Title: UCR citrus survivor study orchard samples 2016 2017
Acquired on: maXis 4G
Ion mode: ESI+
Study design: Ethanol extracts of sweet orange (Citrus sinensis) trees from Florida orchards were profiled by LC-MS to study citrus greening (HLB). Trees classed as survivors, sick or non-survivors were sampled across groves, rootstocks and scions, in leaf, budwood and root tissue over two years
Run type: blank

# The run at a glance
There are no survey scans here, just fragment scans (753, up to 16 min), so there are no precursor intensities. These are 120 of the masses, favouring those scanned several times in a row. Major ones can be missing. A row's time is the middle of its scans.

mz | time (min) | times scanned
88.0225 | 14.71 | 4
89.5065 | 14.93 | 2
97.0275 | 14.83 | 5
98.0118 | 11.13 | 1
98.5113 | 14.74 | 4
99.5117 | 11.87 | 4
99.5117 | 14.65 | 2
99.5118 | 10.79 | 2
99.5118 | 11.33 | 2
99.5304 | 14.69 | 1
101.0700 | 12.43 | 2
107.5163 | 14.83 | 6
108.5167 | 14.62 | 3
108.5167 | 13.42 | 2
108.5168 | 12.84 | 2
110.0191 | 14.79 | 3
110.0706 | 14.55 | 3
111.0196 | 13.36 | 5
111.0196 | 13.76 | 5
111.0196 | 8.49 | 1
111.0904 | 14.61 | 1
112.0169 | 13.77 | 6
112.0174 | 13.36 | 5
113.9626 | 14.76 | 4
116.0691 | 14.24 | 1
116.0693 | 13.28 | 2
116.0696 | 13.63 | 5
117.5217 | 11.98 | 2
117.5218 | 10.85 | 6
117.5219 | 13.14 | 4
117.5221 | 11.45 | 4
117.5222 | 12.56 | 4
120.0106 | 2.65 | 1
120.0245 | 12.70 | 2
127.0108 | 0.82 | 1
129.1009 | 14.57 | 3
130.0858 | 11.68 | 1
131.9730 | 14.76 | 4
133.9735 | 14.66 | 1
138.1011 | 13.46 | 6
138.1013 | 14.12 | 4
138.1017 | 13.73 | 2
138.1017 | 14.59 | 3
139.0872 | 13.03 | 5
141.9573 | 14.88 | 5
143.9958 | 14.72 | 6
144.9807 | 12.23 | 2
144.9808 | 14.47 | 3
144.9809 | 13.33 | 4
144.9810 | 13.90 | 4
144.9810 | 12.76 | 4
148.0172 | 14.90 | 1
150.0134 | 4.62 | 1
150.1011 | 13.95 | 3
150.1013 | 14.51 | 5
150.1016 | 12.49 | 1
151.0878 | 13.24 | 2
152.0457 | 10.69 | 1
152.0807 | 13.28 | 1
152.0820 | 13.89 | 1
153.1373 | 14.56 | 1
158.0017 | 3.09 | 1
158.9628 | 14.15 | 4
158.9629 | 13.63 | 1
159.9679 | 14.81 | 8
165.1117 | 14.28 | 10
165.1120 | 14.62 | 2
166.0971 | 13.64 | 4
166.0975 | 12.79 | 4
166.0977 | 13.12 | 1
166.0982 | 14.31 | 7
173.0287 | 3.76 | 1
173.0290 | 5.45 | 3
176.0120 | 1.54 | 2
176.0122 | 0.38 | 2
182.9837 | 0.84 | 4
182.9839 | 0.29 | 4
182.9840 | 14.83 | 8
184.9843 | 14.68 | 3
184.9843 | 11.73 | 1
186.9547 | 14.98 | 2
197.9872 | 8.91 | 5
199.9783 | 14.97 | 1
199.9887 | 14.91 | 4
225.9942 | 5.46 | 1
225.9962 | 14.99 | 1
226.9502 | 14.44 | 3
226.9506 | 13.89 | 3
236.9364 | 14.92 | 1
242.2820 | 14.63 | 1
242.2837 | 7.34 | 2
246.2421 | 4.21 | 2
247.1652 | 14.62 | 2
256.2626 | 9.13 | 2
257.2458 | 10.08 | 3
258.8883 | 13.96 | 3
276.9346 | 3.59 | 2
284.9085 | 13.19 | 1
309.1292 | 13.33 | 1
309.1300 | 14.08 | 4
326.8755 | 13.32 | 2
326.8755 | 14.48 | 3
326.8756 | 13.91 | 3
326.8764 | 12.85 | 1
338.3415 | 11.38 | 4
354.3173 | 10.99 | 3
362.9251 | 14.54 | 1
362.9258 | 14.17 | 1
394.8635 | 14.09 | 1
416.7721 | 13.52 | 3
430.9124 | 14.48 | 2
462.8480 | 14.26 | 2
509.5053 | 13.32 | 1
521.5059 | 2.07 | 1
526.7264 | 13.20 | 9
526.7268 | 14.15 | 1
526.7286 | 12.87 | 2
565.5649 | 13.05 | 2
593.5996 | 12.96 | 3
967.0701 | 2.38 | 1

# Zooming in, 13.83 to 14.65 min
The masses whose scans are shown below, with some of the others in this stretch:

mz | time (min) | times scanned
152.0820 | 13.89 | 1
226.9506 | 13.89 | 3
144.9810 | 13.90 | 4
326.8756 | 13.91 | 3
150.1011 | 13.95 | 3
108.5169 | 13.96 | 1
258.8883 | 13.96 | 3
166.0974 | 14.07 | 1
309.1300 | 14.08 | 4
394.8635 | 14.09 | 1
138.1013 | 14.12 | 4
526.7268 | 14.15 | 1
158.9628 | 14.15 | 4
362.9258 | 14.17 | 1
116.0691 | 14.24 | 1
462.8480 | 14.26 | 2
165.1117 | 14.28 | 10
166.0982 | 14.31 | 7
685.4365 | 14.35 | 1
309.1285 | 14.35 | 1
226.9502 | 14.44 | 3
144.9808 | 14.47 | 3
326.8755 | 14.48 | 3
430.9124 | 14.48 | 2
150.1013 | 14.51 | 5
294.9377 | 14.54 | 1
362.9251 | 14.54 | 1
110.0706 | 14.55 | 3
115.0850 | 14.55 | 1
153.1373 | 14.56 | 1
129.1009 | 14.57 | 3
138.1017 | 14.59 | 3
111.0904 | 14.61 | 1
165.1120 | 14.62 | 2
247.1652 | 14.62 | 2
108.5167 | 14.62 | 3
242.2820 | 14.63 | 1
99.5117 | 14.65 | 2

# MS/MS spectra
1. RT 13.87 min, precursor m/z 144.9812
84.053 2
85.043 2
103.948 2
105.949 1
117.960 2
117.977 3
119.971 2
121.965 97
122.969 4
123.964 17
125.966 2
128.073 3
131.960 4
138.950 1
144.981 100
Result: Reads as inorganic or metal-containing ion. Estimated probability 0.80.

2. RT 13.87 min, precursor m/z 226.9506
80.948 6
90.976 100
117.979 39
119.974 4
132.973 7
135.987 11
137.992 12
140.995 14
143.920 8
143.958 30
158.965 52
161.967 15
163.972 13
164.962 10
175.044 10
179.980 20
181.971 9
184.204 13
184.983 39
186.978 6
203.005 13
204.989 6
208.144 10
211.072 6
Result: Reads as salt cluster ion. A better scan would help confirm this. Estimated probability 0.78.

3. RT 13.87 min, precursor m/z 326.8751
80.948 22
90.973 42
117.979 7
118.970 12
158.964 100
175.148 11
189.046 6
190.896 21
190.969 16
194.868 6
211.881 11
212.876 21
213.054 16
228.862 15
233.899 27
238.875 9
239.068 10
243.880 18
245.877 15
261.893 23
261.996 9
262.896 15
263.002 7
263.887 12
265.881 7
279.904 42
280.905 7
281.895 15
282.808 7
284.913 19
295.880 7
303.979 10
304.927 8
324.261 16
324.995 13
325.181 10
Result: Reads as salt cluster ion (C2H6O6Cl2Na4K+). A better scan would help confirm this. Estimated probability 0.93.

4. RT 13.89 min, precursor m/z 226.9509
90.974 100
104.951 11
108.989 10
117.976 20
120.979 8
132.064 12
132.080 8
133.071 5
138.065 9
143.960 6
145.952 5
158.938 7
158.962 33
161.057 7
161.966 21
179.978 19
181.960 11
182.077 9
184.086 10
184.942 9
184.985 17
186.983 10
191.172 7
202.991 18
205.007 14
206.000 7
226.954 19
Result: Reads as salt cluster ion. A better scan would help confirm this. Estimated probability 0.78.

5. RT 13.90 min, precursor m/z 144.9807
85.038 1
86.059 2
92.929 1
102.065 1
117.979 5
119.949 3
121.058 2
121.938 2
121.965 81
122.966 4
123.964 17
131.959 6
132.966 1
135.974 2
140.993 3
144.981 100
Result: Reads as inorganic or metal-containing ion. Estimated probability 0.80.

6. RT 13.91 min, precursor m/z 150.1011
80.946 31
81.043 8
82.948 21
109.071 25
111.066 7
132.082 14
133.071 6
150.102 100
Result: The ion is C8H12N3+. A better scan would help confirm this.

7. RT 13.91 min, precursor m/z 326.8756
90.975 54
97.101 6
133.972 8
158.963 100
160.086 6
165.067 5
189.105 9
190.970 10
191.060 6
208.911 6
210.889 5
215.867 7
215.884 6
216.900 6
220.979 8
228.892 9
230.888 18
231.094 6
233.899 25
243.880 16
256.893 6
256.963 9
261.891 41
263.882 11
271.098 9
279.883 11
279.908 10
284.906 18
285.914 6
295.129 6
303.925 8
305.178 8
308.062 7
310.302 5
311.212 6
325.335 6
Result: Reads as salt cluster ion (C2H6O6Cl2Na4K+). A better scan would help confirm this. Estimated probability 0.93.

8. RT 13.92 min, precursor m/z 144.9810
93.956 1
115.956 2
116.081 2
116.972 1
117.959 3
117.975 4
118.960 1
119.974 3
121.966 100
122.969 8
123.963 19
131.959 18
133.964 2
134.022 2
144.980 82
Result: Reads as inorganic or metal-containing ion. Estimated probability 0.80.

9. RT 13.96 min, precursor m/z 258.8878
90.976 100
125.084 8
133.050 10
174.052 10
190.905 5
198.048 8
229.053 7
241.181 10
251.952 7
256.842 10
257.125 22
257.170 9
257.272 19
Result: Reads as salt cluster ion (CH5O4Cl2Na3K+). A better scan would help confirm this. Estimated probability 0.93.

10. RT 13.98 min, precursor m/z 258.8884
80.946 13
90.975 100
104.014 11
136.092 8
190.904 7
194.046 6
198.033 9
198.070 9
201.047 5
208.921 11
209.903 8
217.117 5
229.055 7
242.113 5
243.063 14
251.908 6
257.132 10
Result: Reads as salt cluster ion (CH5O4Cl2Na3K+). A better scan would help confirm this. Estimated probability 0.94.

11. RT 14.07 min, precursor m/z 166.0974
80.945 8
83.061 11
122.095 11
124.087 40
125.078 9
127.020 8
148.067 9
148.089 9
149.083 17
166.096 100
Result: Best ion formula, uncertain: C8H12N3O+. A better scan would help confirm this.

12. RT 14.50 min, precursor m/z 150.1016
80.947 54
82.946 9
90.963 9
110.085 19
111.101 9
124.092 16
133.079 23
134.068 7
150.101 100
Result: Best ion formula, uncertain: C8H12N3+. A better scan would help confirm this.

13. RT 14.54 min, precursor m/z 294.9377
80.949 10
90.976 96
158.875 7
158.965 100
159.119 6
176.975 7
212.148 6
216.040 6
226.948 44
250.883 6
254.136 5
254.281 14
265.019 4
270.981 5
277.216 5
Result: Reads as salt cluster ion. Estimated probability 0.80.

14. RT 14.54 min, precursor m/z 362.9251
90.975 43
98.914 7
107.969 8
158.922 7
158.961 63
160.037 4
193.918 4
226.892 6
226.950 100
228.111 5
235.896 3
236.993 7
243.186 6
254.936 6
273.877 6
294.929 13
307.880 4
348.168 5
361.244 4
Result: Reads as salt cluster ion. Estimated probability 0.80.

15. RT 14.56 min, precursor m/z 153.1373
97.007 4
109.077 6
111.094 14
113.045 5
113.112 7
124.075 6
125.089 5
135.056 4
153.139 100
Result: Best ion formula, uncertain: C9H17N2+. A better scan would help confirm this.

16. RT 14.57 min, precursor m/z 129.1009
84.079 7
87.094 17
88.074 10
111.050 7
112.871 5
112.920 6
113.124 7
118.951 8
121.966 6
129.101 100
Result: The ion is C6H13N2O+. A better scan would help confirm this.

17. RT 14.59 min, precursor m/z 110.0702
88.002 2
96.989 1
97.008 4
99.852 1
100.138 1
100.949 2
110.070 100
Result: The ion is C5H8N3+. A better scan would help confirm this.

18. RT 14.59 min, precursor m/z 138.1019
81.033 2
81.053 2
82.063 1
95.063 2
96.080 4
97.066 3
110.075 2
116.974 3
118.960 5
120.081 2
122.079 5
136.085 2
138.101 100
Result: The ion is C7H12N3+. A better scan would help confirm this.

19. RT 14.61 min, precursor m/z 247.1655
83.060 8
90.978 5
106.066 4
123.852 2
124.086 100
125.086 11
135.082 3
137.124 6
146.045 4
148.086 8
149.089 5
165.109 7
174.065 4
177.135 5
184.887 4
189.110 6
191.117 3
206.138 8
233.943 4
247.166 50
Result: Best ion formula, uncertain: C12H19N6+. A better scan would help confirm this. Estimated probability 0.90.
Peak assignments: 83.060 = C4H7N2+; 106.066 = C7H8N+; 124.086 = C6H10N3+; 148.086 = C8H10N3+ (loss of C4H9N3); 247.166 = C12H19N6+ (precursor)

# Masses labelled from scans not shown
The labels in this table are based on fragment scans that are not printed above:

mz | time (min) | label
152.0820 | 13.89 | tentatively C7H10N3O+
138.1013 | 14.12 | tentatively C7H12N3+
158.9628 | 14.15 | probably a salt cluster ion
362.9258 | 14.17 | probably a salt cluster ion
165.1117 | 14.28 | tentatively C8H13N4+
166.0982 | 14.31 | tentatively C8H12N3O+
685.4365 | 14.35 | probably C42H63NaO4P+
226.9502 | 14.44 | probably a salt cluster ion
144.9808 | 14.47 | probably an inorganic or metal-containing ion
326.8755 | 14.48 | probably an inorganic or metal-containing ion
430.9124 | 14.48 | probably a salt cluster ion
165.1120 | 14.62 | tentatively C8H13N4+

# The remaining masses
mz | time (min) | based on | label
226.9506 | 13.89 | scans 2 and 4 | probably a salt cluster ion
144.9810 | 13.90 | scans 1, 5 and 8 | probably an inorganic or metal-containing ion
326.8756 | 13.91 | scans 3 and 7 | probably a salt cluster ion
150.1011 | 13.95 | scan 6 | probably C8H12N3+
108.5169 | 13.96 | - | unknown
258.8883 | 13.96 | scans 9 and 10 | probably a salt cluster ion
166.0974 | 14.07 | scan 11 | tentatively C8H12N3O+
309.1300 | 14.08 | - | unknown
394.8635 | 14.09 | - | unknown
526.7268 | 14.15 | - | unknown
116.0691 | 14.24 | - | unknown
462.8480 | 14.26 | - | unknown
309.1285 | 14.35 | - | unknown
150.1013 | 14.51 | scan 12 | tentatively C8H12N3+
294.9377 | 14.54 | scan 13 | probably a salt cluster ion
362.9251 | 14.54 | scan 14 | probably a salt cluster ion
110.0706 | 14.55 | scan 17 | probably C5H8N3+
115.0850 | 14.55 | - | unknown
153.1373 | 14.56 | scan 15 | tentatively C9H17N2+
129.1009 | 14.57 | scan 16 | probably C6H13N2O+
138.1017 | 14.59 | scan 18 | probably C7H12N3+
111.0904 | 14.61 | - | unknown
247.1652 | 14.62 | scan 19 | tentatively C12H19N6+
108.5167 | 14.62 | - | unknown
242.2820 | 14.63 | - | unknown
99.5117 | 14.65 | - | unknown